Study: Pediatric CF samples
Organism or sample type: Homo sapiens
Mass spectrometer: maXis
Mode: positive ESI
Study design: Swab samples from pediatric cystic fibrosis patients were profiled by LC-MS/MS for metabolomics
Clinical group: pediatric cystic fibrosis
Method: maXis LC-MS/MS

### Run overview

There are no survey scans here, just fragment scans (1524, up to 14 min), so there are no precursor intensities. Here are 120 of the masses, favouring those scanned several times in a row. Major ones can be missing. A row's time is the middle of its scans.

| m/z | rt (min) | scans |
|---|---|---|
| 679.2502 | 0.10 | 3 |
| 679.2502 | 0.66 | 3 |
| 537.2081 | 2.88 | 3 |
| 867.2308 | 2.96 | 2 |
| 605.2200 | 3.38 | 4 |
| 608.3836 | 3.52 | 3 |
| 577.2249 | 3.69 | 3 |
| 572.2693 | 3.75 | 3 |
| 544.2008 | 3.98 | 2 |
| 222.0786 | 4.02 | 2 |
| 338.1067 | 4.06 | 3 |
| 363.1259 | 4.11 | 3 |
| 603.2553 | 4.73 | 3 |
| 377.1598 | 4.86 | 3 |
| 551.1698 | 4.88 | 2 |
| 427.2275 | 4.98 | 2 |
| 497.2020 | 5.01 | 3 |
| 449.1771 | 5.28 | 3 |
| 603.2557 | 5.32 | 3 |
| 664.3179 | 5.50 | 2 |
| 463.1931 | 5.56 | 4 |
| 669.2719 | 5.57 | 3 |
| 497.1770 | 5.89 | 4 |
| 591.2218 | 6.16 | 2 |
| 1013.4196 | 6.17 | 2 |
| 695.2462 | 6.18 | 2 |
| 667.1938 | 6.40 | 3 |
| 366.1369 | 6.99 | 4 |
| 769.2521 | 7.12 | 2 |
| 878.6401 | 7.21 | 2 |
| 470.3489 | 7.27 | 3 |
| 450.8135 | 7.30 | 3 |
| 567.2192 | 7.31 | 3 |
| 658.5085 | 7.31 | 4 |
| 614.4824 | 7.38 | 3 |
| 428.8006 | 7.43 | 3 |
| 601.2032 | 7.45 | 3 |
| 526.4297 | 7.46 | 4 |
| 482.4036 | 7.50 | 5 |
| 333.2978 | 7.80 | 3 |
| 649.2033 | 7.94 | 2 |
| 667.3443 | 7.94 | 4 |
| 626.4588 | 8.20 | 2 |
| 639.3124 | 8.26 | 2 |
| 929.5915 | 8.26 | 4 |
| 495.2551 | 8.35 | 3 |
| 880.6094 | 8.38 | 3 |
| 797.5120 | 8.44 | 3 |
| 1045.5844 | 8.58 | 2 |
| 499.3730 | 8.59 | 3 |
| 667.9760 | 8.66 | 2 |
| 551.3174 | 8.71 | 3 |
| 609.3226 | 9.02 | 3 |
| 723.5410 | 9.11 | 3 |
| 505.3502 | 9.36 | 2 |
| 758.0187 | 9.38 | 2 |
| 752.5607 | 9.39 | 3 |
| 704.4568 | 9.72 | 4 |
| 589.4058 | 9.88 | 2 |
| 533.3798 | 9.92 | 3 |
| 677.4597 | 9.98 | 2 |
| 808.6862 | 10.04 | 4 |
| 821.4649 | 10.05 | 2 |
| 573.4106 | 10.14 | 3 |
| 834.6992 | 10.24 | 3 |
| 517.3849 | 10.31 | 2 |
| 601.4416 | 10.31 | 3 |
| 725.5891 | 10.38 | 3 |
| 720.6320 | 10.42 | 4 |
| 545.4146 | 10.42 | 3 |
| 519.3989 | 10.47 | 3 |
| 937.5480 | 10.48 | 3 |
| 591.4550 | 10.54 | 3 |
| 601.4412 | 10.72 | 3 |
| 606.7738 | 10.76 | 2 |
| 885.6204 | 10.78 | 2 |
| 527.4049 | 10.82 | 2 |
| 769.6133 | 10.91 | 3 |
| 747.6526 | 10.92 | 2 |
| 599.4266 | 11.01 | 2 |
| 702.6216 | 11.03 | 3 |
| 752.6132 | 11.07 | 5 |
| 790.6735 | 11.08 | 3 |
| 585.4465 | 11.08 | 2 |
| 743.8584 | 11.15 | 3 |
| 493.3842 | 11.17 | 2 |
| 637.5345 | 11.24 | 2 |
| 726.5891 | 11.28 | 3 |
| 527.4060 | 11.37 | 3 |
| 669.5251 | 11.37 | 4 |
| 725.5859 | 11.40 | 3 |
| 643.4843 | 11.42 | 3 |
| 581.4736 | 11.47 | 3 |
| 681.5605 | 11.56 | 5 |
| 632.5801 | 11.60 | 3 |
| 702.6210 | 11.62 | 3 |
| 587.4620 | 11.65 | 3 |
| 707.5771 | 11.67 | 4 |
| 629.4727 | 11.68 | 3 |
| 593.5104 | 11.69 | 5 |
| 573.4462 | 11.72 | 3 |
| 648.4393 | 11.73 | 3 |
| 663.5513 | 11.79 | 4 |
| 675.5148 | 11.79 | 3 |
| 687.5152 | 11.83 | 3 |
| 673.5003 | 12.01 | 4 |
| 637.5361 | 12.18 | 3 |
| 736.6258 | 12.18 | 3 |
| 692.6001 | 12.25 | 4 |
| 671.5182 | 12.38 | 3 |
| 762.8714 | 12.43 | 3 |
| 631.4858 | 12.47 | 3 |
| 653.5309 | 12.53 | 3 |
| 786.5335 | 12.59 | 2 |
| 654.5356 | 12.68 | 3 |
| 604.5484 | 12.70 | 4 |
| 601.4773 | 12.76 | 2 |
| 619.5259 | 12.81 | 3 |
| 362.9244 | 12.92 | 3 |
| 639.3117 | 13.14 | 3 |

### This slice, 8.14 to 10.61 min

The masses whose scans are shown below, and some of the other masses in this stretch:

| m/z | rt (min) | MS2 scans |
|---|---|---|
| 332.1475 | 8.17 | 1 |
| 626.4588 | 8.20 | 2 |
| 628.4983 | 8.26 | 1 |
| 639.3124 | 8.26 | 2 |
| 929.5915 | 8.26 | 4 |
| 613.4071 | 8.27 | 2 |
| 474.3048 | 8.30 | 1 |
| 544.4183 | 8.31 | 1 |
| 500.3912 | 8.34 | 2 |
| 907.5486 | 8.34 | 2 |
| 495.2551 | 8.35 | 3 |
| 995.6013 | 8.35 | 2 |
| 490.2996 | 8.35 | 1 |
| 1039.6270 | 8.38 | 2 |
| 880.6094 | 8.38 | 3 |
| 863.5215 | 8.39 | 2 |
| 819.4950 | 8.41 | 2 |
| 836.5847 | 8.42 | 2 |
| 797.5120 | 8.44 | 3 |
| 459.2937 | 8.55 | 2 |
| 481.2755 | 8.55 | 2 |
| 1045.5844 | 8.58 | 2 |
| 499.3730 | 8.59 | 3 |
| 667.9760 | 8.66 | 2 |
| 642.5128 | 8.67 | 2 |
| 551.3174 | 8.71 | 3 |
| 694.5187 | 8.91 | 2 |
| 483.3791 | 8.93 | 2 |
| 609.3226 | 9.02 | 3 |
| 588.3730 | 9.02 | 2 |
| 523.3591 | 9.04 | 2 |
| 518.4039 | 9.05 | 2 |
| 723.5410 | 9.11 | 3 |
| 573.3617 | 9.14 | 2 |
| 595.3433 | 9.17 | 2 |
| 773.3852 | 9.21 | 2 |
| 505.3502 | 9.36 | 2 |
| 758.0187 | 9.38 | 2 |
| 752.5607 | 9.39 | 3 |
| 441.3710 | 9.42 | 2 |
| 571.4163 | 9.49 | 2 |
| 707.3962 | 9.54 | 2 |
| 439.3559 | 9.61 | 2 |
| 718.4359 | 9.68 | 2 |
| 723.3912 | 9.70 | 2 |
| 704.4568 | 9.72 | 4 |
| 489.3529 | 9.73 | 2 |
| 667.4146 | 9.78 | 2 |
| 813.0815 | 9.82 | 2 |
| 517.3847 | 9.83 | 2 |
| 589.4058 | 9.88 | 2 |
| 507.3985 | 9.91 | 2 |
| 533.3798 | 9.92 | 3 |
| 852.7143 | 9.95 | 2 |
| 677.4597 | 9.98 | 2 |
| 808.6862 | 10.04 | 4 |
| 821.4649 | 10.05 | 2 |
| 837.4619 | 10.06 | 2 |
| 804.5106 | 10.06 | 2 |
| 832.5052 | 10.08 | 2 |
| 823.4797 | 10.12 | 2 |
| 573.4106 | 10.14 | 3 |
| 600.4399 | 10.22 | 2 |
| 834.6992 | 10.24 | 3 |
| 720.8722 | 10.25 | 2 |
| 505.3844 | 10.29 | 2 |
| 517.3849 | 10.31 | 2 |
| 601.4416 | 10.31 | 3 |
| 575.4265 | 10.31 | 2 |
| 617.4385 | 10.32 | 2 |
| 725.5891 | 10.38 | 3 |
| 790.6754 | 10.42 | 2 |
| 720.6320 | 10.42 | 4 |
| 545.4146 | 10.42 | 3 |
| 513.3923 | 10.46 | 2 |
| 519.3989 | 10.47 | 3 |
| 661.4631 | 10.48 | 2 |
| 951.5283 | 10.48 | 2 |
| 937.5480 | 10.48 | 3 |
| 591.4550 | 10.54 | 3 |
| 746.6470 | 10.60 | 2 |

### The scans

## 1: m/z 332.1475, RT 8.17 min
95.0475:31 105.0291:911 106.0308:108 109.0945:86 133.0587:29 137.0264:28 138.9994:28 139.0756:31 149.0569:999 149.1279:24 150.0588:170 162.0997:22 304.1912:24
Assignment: Ion formula probably C18H22NO5+. Another ion of the same compound would help confirm this. Much of the strong signal is not assigned to this ion.

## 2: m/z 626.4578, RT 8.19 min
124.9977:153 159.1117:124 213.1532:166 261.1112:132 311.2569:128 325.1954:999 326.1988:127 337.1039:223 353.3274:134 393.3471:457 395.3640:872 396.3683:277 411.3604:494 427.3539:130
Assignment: Ion formula probably C35H64NO8+. This scan alone may not settle the call.

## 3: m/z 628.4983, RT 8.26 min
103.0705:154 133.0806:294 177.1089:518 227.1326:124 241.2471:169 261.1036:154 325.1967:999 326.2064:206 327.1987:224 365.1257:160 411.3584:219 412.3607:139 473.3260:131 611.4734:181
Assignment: Mass differences fit NH3 to 611.4734. Ion formula probably C32H70NO10+. This scan alone may not settle the call.

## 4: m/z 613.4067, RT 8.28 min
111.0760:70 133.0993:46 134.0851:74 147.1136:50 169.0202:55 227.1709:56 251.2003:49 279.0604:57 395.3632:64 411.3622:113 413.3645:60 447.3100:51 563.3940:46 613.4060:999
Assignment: Ion formula probably C35H58NaO7+. This scan alone may not settle the call.

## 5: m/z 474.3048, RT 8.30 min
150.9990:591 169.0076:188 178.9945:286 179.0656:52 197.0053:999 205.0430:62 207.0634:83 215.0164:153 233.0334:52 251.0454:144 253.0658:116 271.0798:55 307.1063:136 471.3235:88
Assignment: Ion formula probably C24H44NO8+. This scan alone may not settle the call. Much of the strong signal is not assigned to this ion.

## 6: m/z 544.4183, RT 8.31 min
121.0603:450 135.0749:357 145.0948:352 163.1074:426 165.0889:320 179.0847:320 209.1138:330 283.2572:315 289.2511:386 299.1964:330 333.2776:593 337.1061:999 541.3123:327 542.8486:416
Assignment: Ion formula probably C30H58NO7+. This scan alone may not settle the call. Much of the strong signal is not assigned to this ion.

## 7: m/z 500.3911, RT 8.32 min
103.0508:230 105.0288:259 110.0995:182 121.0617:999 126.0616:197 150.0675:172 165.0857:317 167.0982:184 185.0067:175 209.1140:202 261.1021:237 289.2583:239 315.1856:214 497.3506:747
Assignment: Ion formula probably C28H54NO6+. This scan alone may not settle the call.

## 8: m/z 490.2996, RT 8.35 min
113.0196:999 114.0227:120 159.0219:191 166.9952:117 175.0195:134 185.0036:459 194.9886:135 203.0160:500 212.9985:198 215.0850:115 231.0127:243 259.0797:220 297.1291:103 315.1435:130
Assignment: Ion formula probably C24H44NO9+. This scan alone may not settle the call. Much of the strong signal is not assigned to this ion.

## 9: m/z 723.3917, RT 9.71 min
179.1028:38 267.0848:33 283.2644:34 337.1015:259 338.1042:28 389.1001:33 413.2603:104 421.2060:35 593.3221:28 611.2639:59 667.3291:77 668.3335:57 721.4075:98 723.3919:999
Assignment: Mass differences fit C4H8 to 667.3291. No formula scored well. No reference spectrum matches.

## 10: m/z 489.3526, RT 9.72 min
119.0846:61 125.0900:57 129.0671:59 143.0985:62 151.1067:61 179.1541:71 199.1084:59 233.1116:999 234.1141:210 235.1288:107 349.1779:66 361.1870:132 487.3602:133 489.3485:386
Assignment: Ion formula probably C28H50NaO5+. This scan alone may not settle the call. Much of the strong signal is not assigned to this ion.

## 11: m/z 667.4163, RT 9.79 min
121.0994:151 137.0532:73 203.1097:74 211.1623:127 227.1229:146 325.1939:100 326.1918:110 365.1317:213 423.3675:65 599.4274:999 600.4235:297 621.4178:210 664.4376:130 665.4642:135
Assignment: Ion formula probably C38H60NaO8+. This scan alone may not settle the call.

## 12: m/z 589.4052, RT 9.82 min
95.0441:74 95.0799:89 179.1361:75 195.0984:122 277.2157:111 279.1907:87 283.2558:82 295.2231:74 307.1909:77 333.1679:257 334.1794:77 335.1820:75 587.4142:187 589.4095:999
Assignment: Ion formula probably C35H57O7+. This scan alone may not settle the call.

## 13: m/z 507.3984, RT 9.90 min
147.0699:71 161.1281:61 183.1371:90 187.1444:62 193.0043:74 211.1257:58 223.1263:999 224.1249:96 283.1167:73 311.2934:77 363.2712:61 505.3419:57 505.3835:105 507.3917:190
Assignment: Ion formula probably C29H56NaO5+. This scan alone may not settle the call. Much of the strong signal is not assigned to this ion.

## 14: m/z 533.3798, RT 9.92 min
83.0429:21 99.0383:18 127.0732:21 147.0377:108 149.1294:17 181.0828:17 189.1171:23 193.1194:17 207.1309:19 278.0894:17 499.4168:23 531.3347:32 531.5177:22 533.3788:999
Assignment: Ion formula probably C30H54NaO6+. Another ion of the same compound would help confirm this.

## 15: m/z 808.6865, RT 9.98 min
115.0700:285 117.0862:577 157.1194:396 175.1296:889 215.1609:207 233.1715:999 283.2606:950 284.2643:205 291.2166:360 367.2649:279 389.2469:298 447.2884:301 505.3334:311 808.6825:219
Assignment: Ion formula probably C45H94NO10+. This scan alone may not settle the call. Much of the strong signal is not assigned to this ion.

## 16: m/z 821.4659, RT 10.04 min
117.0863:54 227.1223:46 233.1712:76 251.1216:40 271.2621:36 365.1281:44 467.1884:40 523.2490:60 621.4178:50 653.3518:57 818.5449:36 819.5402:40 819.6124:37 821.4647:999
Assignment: Ion formula probably C42H70NaO14+. This scan alone may not settle the call.

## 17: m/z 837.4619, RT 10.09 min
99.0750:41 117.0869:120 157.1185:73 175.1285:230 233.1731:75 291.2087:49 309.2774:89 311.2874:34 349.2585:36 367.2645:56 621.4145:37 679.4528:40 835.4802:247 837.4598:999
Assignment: No formula scored well. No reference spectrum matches.

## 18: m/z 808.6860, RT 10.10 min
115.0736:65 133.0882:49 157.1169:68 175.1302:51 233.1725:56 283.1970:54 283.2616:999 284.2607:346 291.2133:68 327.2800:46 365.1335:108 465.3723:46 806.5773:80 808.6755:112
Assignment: [M+NH4]+ of C45H90O10; a weak lead is CCCCCCCCCCCCCCCC(=O)OCCOCCOCCOCCOCCOCCOCCOCCOCCCCCCCCCCCCC or something close to it. This scan alone may not settle the call.

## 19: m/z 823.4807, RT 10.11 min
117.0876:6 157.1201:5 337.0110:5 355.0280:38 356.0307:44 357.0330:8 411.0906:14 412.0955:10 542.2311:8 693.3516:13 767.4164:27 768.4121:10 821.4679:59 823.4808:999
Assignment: Mass differences fit C4H8 to 767.4164. Ion formula probably C42H72NaO14+. This scan alone may not settle the call.

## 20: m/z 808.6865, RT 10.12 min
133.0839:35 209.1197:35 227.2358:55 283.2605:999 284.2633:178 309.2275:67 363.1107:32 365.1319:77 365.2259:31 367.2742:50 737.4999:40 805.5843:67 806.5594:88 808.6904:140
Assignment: Ion formula probably C45H94NO10+. This scan alone may not settle the call.

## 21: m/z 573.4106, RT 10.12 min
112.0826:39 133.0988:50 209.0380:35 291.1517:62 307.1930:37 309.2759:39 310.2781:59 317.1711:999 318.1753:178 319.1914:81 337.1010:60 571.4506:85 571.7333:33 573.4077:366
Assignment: Ion formula probably C33H58NaO6+.

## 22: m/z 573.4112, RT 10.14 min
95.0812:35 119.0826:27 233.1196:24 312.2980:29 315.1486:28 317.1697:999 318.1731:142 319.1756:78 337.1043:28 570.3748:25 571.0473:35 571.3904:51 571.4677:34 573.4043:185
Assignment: Ion formula probably C33H58NaO6+. This scan alone may not settle the call.

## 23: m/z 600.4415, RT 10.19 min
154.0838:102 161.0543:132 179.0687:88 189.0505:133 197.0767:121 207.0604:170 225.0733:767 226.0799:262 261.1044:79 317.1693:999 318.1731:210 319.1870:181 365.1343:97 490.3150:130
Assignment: Ion formula probably C33H62NO8+. This scan alone may not settle the call. Much of the strong signal is not assigned to this ion.

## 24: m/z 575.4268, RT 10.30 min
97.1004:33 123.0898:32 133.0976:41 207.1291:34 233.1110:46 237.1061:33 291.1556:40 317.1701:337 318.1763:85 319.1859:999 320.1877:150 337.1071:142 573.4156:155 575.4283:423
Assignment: Ion formula probably C33H60NaO6+.

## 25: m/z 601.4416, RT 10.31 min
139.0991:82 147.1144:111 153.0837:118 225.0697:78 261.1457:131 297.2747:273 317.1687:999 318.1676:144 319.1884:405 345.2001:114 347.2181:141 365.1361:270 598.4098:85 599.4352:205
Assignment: Ion formula probably C37H61O6+. This scan alone may not settle the call. Much of the strong signal is not assigned to this ion.

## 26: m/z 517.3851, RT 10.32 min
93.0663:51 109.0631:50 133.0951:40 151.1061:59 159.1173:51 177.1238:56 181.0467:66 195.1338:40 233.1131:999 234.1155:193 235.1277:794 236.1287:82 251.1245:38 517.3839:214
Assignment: Ion formula probably C30H54NaO5+. Another ion of the same compound would help confirm this.

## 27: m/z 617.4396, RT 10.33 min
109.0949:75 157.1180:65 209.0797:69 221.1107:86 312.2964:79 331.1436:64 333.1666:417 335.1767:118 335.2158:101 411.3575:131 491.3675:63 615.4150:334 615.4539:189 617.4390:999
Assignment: No formula scored well. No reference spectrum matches.

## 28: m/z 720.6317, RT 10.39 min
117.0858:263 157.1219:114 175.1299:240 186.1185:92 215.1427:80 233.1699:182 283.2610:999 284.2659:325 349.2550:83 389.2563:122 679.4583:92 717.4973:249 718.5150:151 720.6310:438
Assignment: Ion formula probably C41H86NO8+. This scan alone may not settle the call.

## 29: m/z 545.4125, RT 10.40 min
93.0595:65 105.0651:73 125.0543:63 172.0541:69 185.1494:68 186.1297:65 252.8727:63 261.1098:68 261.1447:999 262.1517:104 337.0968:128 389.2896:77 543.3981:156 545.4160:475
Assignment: Ion formula probably C32H58NaO5+. This scan alone may not settle the call.

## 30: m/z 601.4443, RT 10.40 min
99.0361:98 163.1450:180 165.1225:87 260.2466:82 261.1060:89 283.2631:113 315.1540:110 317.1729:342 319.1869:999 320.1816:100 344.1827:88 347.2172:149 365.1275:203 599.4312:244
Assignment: Ion formula probably C37H61O6+. This scan alone may not settle the call. Much of the strong signal is not assigned to this ion.

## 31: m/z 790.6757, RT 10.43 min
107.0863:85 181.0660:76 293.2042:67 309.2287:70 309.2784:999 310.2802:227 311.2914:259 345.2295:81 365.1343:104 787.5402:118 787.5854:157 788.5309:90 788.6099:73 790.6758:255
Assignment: Ion formula probably C45H92NO9+. This scan alone may not settle the call.

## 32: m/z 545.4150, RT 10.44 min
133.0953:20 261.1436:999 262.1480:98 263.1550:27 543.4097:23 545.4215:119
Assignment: Ion formula probably C32H58NaO5+. This scan alone may not settle the call.

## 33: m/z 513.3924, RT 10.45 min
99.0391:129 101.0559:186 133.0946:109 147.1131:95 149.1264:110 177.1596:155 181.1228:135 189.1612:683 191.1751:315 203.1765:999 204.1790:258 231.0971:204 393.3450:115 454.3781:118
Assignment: Composition C33H53O4+; not identified further. Much of the strong signal is not assigned to this ion.

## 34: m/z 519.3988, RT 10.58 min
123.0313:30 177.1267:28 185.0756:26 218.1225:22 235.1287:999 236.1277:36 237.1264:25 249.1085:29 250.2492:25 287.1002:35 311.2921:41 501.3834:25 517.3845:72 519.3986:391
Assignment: Tentative formulas, best first: C27H55N2O7+ 0.46. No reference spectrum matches.

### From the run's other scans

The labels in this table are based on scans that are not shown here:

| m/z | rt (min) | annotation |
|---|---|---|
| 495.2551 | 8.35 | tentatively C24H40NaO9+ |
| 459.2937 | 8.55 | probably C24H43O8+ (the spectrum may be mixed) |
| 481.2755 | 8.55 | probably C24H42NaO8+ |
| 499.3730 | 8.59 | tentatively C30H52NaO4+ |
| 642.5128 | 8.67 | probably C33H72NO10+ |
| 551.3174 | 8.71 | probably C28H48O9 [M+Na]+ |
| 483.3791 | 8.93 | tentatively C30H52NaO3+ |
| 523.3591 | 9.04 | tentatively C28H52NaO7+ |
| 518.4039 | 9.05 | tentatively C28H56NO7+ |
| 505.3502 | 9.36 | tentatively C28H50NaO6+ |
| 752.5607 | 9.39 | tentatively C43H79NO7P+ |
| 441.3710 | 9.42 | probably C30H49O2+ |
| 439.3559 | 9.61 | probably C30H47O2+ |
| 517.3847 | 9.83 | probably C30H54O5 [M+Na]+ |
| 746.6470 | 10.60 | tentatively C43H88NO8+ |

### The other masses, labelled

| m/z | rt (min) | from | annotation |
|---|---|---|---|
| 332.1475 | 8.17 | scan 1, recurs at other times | tentatively C18H22NO5+ (the spectrum may be mixed) (perhaps background, or a peak's tail) |
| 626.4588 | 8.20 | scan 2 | tentatively C35H64NO8+ |
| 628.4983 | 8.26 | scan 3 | tentatively C32H70NO10+ |
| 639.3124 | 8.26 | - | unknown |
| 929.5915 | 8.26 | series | probably a PEG-type polymer or detergent, one of a series 44.026 Da apart in neutral mass |
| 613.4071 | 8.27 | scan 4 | tentatively C35H58NaO7+ |
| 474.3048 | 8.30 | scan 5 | tentatively C24H44NO8+ (the spectrum may be mixed) |
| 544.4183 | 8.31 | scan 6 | tentatively C30H58NO7+ (the spectrum may be mixed) |
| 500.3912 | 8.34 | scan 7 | tentatively C28H54NO6+ |
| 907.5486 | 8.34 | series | probably a PEG-type polymer or detergent, one of a series 44.026 Da apart in neutral mass |
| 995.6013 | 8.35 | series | probably a PEG-type polymer or detergent, one of a series 44.026 Da apart in neutral mass |
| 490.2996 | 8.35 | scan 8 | tentatively C24H44NO9+ (the spectrum may be mixed) |
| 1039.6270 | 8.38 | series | probably a PEG-type polymer or detergent, one of a series 44.026 Da apart in neutral mass |
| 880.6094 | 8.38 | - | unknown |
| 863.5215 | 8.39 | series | probably a PEG-type polymer or detergent, one of a series 44.026 Da apart in neutral mass |
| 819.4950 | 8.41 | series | probably a PEG-type polymer or detergent, one of a series 44.026 Da apart in neutral mass |
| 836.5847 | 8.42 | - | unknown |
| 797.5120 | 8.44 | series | probably a PEG-type polymer or detergent, one of a series 44.026 Da apart in neutral mass |
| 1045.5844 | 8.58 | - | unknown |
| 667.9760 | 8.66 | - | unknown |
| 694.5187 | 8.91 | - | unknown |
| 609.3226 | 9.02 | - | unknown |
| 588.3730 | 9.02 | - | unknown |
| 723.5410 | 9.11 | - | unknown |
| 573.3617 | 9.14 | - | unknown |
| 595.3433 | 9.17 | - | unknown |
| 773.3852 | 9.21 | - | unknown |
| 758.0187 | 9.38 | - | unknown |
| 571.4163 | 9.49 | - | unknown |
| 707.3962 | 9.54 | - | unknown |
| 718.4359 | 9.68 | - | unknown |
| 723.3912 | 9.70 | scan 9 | unknown |
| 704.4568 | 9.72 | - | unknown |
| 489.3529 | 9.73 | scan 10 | tentatively C28H50NaO5+ (the spectrum may be mixed) |
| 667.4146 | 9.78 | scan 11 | tentatively C38H60NaO8+ |
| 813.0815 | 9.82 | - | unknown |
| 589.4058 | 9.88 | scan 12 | tentatively C35H57O7+ |
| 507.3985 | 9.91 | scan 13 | tentatively C29H56NaO5+ (the spectrum may be mixed) |
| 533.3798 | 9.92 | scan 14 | tentatively C30H54NaO6+ |
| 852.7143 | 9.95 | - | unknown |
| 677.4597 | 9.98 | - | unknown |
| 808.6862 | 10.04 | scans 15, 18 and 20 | tentatively CCCCCCCCCCCCCCCC(=O)OCCOCCOCCOCCOCCOCCOCCOCCOCCCCCCCCCCCCC or an isomer, C45H90O10 [M+NH4]+, usually a lab contaminant |
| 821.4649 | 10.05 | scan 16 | tentatively C42H70NaO14+ |
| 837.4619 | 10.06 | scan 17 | unknown |
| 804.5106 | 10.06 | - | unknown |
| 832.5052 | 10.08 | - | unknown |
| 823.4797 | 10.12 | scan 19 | tentatively C42H72NaO14+ |
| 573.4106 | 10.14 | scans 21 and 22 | tentatively C33H58NaO6+ |
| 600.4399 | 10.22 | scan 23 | tentatively C33H62NO8+ (the spectrum may be mixed) |
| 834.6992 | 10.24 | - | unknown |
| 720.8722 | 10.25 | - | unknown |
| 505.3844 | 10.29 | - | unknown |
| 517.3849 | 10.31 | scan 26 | tentatively C30H54NaO5+ |
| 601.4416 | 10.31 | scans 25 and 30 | tentatively C37H61O6+ (the spectrum may be mixed) |
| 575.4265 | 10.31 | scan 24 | tentatively C33H60NaO6+ |
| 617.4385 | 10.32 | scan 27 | unknown |
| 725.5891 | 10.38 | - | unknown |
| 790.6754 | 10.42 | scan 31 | tentatively C45H92NO9+ |
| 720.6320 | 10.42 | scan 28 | tentatively C41H86NO8+ |
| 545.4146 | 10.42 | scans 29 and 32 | tentatively C32H58NaO5+ |
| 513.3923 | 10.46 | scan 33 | probably C33H53O4+ (the spectrum may be mixed) |
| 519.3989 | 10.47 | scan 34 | unknown |
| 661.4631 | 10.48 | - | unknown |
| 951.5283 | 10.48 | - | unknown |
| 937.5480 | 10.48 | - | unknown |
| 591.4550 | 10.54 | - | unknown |